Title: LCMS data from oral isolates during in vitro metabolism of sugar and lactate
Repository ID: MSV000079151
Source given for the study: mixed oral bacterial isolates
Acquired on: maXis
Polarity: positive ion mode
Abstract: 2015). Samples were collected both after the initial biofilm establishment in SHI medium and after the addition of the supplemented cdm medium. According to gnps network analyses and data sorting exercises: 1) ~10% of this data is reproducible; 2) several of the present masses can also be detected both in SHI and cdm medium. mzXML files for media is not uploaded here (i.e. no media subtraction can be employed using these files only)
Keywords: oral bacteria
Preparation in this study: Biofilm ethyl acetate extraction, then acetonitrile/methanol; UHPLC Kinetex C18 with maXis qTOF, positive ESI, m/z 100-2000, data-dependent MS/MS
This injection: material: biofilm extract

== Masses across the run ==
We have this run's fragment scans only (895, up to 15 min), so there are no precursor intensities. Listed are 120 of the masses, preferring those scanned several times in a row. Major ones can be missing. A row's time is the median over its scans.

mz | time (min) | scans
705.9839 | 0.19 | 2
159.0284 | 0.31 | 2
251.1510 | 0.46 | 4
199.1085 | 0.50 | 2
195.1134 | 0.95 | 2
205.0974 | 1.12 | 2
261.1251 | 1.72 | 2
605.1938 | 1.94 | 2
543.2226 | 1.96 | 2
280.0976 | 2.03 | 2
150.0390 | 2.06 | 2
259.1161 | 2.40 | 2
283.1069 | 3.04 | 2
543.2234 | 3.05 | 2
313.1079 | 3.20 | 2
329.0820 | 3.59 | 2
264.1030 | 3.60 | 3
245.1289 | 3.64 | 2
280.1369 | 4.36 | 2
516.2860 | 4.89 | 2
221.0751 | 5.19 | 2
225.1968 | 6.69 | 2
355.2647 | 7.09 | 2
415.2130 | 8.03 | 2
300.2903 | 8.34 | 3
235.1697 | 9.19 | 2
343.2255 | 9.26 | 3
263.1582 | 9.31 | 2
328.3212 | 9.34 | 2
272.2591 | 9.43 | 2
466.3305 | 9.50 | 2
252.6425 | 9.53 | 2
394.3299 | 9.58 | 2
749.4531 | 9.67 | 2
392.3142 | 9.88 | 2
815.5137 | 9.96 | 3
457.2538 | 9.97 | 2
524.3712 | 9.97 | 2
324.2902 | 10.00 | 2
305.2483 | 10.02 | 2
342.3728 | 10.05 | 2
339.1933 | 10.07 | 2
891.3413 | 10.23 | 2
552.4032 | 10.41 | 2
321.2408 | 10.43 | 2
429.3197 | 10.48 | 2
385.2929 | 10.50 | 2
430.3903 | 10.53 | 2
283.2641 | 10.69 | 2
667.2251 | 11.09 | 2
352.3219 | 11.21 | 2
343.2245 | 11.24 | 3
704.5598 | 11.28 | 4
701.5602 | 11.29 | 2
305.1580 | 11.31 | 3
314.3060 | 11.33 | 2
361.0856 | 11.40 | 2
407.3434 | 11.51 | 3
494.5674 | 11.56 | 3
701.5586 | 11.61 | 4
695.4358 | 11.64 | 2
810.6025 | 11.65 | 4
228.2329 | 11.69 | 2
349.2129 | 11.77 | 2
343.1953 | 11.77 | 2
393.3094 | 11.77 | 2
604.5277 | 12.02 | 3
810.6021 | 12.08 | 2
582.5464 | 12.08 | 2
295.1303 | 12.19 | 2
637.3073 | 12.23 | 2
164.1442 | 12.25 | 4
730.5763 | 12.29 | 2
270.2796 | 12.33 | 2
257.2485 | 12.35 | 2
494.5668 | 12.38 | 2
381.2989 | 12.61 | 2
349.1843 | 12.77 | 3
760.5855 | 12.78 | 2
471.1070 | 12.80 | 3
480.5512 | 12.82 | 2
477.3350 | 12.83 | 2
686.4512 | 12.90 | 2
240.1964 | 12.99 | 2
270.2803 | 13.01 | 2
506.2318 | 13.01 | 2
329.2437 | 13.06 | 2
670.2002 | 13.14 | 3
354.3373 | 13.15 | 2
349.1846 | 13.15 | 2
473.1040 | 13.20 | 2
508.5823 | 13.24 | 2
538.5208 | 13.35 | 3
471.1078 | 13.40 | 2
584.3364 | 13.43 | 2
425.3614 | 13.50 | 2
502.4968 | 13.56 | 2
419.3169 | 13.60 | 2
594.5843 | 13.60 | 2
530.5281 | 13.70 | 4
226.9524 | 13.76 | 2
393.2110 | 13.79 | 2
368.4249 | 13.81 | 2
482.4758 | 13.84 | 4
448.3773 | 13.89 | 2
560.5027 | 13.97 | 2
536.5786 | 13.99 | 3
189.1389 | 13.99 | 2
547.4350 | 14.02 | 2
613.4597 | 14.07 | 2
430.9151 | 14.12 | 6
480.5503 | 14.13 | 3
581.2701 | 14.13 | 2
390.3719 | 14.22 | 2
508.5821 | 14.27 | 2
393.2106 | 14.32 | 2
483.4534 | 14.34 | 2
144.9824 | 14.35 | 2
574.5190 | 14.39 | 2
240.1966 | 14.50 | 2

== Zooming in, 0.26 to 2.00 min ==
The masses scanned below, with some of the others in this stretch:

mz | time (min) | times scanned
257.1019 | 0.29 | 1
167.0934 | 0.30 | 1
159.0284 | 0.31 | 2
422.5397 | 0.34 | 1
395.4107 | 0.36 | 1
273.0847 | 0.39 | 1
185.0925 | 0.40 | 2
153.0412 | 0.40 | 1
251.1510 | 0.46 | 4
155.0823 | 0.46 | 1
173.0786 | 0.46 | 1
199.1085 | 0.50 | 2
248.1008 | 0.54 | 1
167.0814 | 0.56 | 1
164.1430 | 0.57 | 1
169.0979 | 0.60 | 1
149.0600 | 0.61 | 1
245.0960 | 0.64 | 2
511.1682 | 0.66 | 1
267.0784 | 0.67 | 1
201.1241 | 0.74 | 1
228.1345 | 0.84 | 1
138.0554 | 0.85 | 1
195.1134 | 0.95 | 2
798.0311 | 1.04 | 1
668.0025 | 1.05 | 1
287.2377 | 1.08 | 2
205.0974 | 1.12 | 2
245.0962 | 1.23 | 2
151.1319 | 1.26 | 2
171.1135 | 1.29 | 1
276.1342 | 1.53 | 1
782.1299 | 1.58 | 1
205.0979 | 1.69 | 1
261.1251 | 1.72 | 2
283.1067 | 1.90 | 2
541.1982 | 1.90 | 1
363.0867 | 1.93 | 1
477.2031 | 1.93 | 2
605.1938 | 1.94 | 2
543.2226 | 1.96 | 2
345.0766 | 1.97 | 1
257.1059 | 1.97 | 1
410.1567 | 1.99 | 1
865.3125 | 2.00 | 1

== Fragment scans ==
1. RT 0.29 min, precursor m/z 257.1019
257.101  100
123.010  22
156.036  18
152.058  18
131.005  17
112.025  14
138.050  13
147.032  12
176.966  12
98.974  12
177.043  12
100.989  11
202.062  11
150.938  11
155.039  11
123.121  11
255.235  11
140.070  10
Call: Tentative composition C11H14N4NaO2+. Another ion of the same compound would help confirm this.

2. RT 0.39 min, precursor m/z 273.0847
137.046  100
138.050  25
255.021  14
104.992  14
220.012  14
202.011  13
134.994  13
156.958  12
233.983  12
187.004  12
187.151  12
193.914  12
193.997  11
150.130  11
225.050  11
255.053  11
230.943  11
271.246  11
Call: Tentative composition C10H9N8O2+. Another ion of the same compound would help confirm this. Some main peaks are unassigned, so the spectrum may be mixed.

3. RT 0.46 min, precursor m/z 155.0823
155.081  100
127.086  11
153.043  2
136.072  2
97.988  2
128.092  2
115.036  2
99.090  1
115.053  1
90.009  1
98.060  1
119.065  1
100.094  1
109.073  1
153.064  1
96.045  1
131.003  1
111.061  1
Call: Tentative composition C7H11N2O2+.

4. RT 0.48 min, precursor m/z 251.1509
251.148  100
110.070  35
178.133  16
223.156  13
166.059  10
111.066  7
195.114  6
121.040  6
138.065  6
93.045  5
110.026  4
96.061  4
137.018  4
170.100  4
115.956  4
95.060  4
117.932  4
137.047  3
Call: Likely formula C12H18N4O2 ([M+H]+, ion C12H19N4O2+). Estimated probability 0.75.
Peaks:
- 251.148 C12H19N4O2+ precursor
- 223.156 C11H19N4O+ (CO lost)
- 195.114 C10H15N2O2+ (C2H4N2 lost)
- 178.133 C10H16N3+ (C2H3NO2 lost)
- 166.059 C7H8N3O2+ (C5H11N lost)
- 138.065 C6H8N3O+
- 121.040 C6H5N2O+
- 111.066 C4H7N4+
- 110.070 C5H8N3+
- 95.060 C5H7N2+
- 93.045 C5H5N2+
Ranked candidates:
- Cyclo(histidyl-leucyl), CC(C)CC1NC(=O)C(Cc2cnc[nH]2)NC1=O as [M+H]+: 0.12
- Histidinyl-Leucine, CC(C)CC(NC(=O)C(N)Cc1c[nH]cn1)C(=O)O as [M+H-H2O]+: 0.07
- none of these: 0.81

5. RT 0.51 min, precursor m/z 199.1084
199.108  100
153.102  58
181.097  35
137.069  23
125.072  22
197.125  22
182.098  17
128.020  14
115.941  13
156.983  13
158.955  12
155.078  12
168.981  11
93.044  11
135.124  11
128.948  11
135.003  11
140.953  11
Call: Ion formula C9H15N2O3+; adduct and structure open.

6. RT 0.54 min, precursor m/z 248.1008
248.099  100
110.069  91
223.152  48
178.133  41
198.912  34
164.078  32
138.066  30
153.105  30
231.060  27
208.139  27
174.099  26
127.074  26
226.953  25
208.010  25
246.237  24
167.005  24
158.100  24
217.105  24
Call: Losses from the precursor: C2H2O3 to 174.099. Formula: undetermined. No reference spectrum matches.

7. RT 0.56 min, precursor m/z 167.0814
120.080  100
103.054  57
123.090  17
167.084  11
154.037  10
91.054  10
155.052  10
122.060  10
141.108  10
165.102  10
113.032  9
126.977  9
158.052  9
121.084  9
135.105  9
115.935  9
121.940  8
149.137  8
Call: Likely formula C8H10N2O2 ([M+H]+, ion C8H11N2O2+).

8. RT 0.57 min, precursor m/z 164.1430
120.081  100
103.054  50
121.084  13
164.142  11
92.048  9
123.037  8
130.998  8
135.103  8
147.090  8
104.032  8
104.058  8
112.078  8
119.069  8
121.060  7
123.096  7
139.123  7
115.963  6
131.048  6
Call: Tentative composition C11H18N+. Estimated probability 0.58.
Peaks:
- 164.142 C11H18N+ precursor
- 120.081 C8H10N+ (C3H8 lost)
- 92.048 C6H6N+ (C5H12 lost)

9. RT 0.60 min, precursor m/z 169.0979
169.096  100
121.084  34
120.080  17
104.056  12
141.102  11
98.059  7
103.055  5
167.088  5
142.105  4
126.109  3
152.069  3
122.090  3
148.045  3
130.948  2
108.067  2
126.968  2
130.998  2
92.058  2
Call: Tentative composition C8H13N2O2+.

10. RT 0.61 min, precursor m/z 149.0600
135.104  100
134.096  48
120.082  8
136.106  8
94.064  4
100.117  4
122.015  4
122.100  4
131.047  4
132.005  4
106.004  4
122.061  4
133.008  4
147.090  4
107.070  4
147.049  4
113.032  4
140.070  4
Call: Ion formula C9H9O2+; adduct and structure open. A better scan would help confirm this. Some main peaks are unassigned, so the spectrum may be mixed.

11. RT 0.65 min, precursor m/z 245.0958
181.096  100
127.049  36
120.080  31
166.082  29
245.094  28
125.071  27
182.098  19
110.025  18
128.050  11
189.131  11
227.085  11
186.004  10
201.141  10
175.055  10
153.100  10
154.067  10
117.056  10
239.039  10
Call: Likely formula C10H16N2O3S ([M+H]+, ion C10H17N2O3S+). A better scan would help confirm this. Estimated probability 0.79.
Peaks:
- 245.094 C10H17N2O3S+ precursor
- 227.085 C10H15N2O2S+ (H2O lost)
- 181.096 C9H13N2O2+ (CH4OS lost)
- 175.055 C6H11N2O2S+ (C4H6O lost)
- 154.067 C8H12NS+ (C2H5NO3 lost)
- 127.049 C5H7N2O2+
- 125.071 C6H9N2O+
- 120.080 C8H10N+
- 110.025 C5H4NO2+
Ranked candidates for C10H16N2O3S [M+H]+:
- Cyclo(L-Pro-OMet), C[S+]([O-])CCC1NC(=O)C2CCCN2C1=O: 0.15
- none of these: 0.85

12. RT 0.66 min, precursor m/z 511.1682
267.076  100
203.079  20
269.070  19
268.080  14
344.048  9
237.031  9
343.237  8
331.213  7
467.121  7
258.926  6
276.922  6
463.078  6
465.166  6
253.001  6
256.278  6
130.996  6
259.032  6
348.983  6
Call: Elutes with scan 11, and the two masses fit one molecule, C10H16N2O3S, as [M+H]+ there and [2M+Na]+ here. The ion is then C20H32N4NaO6S2+.

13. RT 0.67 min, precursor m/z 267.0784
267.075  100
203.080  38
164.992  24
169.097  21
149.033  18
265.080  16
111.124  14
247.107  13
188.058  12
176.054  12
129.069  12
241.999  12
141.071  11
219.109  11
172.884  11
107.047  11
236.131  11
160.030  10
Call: Comes out with scan 11, and the two masses fit one molecule, C10H16N2O3S, as [M+H]+ there and [M+Na]+ here. So this ion is probably C10H16N2NaO3S+.
Peaks:
- 267.075 C10H16N2NaO3S+ precursor
- 219.109 C10H16N2NaO2+ (OS lost)
- 203.080 C9H12N2NaO2+ (CH4OS lost)
- 176.054 C10H10NS+
- 169.097 C8H13N2O2+ (C2H3NaOS lost)
- 141.071 C6H14NaS+
- 129.069 C10H9+
Ranked candidates for C10H16N2O3S [M+Na]+:
- Cyclo(L-Pro-OMet), C[S+]([O-])CCC1NC(=O)C2CCCN2C1=O: 0.26
- none of these: 0.74

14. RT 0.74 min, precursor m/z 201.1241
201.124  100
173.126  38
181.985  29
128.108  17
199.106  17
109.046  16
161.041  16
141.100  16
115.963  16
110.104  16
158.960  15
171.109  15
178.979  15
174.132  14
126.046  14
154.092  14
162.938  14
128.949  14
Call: Tentative composition C9H17N2O3+. A better scan would help confirm this. Some main peaks are unassigned, so the spectrum may be mixed.

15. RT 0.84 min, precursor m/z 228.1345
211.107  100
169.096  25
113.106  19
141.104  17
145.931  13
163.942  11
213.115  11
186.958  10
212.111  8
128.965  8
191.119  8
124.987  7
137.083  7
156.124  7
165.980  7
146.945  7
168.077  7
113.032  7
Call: Likely formula C10H17N3O3 ([M+H]+, ion C10H18N3O3+). Estimated probability 0.89. Class: Carboxylic acids and derivatives. A better scan would help confirm this.
Peaks:
- 211.107 C10H15N2O3+ (NH3 lost)
- 169.096 C8H13N2O2+ (C2H5NO lost)
- 168.077 C7H10N3O2+ (C3H8O lost)
- 141.104 C7H13N2O+ (C3H5NO2 lost)
- 113.106 C6H13N2+
Ranked candidates for C10H17N3O3 [M+H]+:
- CC(C)CC1NC(=O)C(CC(N)=O)NC1=O: 0.18
- Cordycedipeptide A, CCC(C)C1NC(=O)C(CC(N)=O)NC1=O: 0.07
- none of these: 0.75

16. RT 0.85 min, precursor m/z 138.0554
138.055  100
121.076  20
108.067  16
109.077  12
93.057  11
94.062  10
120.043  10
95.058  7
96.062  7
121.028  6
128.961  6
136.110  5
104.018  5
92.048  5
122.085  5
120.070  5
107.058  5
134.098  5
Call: Ion formula C7H8NO2+; adduct and structure open.

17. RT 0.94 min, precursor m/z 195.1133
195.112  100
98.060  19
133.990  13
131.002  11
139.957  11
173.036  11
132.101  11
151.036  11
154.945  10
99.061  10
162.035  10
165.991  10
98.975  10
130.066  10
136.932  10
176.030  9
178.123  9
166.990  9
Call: Tentative composition C10H15N2O2+. A better scan would help confirm this.

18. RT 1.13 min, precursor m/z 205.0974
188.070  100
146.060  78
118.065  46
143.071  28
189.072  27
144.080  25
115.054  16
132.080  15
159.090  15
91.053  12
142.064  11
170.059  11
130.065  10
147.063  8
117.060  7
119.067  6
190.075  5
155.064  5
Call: Putatively Tryptophan (C11H12N2O2, [M+H]+): NC(Cc1c[nH]c2ccccc12)C(=O)O Isomers are not excluded. Belongs to Indoles and derivatives.
Peaks:
- 188.070 C11H10NO2+ (NH3 lost)
- 170.059 C11H8NO+ (H2O + NH3 lost)
- 159.090 C10H11N2+ tryptophan immonium
- 146.060 C9H8NO+ (C2H5NO lost)
- 144.080 C10H10N+ (CH3NO2 lost)
- 142.064 C10H8N+ (CH5NO2 lost)
- 132.080 C9H10N+ (C2H3NO2 lost)
- 130.065 C9H8N+ indolylmethyl (quinolinium)
- 118.065 C8H8N+ (C3H5NO2 lost)
- 115.054 C9H7+ (C2H6N2O2 lost)
- 91.053 C7H7+

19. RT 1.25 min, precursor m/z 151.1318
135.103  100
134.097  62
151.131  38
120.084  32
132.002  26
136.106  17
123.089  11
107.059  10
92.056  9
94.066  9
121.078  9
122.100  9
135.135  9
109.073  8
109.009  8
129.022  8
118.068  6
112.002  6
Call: Formula: undetermined. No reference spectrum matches.

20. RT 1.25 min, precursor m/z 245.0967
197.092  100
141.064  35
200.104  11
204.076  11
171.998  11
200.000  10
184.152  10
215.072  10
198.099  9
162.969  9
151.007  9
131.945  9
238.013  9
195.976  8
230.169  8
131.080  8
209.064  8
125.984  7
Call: [M+H]+ of C10H16N2O3S; a weak lead is CSCCC1NC(=O)C2CC(O)CN2C1=O or something close to it. A better scan would help confirm this. Estimated probability 0.55.
Peaks:
- 197.092 C9H13N2O3+ (CH4S lost)
- 141.064 C6H9N2O2+
- 131.080 C5H11N2O2+

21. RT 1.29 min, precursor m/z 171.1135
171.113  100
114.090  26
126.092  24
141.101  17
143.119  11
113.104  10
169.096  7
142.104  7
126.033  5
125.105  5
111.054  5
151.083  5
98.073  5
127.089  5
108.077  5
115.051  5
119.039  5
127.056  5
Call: Likely formula C8H14N2O2 ([M+H]+, ion C8H15N2O2+). Estimated probability 0.90.
Peaks:
- 171.113 C8H15N2O2+ precursor
- 143.119 C7H15N2O+ (CO lost)
- 141.101 C7H13N2O+ (CH2O lost)
- 126.092 C7H12NO+ (CH3NO lost)
- 115.051 C4H7N2O2+ (C4H8 lost)
- 114.090 C6H12NO+ (C2H3NO lost)
- 111.054 C5H7N2O+ (C3H8O lost)
Ranked candidates for C8H14N2O2 [M+H]+:
- Levetiracetam, CCC(C(N)=O)N1CCCC1=O: 0.10
- 6,6-dimethyl-7-oxa-1,4-diazaspiro[4.4]nonan-3-one, CC1(C)OCCC12NCC(=O)N2: 0.04
- none of these: 0.86

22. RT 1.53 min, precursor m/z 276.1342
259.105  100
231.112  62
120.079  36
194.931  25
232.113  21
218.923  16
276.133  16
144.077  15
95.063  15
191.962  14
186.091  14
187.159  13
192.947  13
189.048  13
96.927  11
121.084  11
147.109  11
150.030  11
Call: [M+H]+ of C14H17N3O3; a weak lead is Cyclo(S-Phe-S-Gln), NC(=O)CCC1NC(=O)C(Cc2ccccc2)NC1=O or something close to it. Estimated probability 0.59. Class: Carboxylic acids and derivatives. A better scan would help confirm this.
Peaks:
- 276.133 C14H18N3O3+ precursor
- 259.105 C14H15N2O3+ (NH3 lost)
- 231.112 C13H15N2O2+ (CH3NO lost)
- 186.091 C12H12NO+ (C2H6N2O2 lost)
- 150.030 C6H4N3O2+
- 144.077 C5H10N3O2+
- 120.079 C8H10N+

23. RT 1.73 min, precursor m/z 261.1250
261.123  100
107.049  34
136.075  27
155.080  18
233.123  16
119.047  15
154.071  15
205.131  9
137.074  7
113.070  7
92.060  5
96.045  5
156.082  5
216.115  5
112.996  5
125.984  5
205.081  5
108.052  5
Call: [M+H]+ of C14H16N2O3; a weak lead is cyclo(tyrosyl-prolyl), O=C1NC(Cc2ccc(O)cc2)C(=O)N2CCCC12 or something close to it.

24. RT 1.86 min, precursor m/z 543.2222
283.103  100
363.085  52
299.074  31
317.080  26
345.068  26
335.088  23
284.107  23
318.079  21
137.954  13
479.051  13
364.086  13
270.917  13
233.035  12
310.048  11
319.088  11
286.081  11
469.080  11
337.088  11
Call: Ion formula C28H32N4NaO6+; adduct and structure open. A better scan would help confirm this. Estimated probability 0.95.
Peaks:
- 319.088 C13H16N2NaO6+
- 318.079 C19H12NO4+

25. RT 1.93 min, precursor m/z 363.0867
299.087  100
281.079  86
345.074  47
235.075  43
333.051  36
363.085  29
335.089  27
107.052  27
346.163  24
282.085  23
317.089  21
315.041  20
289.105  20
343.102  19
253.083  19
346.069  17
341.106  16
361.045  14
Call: Tentative composition C21H15O6+. A better scan would help confirm this. Some main peaks are unassigned, so the spectrum may be mixed.

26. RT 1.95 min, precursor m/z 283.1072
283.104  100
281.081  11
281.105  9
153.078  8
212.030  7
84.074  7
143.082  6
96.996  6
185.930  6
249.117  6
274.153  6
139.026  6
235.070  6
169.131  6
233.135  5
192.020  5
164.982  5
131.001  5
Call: Ion formula C14H16N2NaO3+; adduct and structure open. Another ion of the same compound would help confirm this.

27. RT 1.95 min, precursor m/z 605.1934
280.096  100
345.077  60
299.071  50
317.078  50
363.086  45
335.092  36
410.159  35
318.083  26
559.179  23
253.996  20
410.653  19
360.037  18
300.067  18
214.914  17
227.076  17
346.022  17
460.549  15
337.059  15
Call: Formula candidates: C26H39O12P2+, score 0.18. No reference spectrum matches.

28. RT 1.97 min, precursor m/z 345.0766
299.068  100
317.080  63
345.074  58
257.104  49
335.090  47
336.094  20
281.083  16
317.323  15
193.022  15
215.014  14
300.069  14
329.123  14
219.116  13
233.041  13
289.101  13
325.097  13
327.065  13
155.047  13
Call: Losses from the precursor: H2O to 327.065, CO to 317.080, CH2O2 to 299.068. Formula candidates: C13H17N2O7S+, score 0.44. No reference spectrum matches.

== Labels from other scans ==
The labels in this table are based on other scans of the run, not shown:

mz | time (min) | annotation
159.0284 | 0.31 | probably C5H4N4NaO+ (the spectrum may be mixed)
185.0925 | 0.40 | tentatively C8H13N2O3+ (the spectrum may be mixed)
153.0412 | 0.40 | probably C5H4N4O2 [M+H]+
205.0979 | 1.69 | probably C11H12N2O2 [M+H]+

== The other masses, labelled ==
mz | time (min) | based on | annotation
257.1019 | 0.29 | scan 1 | tentatively C11H14N4NaO2+
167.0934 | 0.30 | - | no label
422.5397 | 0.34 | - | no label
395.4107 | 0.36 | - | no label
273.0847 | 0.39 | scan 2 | tentatively C10H9N8O2+ (the spectrum may be mixed)
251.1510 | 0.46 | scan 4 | probably C12H18N4O2 [M+H]+
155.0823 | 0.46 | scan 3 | tentatively C7H11N2O2+
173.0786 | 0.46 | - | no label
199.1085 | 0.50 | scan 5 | probably C9H15N2O3+
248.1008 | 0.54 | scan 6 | no label
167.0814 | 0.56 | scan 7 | probably C8H10N2O2 [M+H]+
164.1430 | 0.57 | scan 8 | tentatively C11H18N+
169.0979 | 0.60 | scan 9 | tentatively C8H13N2O2+
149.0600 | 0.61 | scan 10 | probably C9H9O2+ (the spectrum may be mixed)
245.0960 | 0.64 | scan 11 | probably C10H16N2O3S [M+H]+
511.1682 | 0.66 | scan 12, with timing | probably [2M+Na]+ of the molecule that gives 245.0960 (C10H16N2O3S)
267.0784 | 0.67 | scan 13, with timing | probably [M+Na]+ of the molecule that gives 245.0960 (C10H16N2O3S)
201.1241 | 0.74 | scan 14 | tentatively C9H17N2O3+ (the spectrum may be mixed)
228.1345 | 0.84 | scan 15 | probably C10H17N3O3 [M+H]+
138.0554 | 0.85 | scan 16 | probably C7H8NO2+
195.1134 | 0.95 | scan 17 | tentatively C10H15N2O2+
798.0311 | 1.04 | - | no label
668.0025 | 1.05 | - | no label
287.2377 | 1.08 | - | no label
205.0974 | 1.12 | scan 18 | putatively Tryptophan, C11H12N2O2 [M+H]+
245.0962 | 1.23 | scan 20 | tentatively CSCCC1NC(=O)C2CC(O)CN2C1=O or an isomer, C10H16N2O3S [M+H]+
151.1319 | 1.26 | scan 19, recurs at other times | no label (perhaps background, or a peak's tail)
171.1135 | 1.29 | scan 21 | probably C8H14N2O2 [M+H]+
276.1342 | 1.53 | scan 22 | tentatively Cyclo(S-Phe-S-Gln) or an isomer, C14H17N3O3 [M+H]+
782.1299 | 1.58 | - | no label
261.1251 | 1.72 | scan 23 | tentatively cyclo(tyrosyl-prolyl) or an isomer, C14H16N2O3 [M+H]+
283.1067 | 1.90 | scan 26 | probably C14H16N2NaO3+
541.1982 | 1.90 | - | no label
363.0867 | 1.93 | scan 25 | tentatively C21H15O6+ (the spectrum may be mixed)
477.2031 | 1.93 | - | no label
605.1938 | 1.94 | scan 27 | no label
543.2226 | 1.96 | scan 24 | probably C28H32N4NaO6+
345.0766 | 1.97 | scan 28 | no label
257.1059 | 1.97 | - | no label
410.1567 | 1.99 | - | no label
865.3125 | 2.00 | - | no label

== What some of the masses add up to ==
- At 0.64 min, 3 masses probably come from one molecule, C10H16N2O3S: 245.0960 [M+H]+, 267.0784 [M+Na]+ and 511.1682 [2M+Na]+.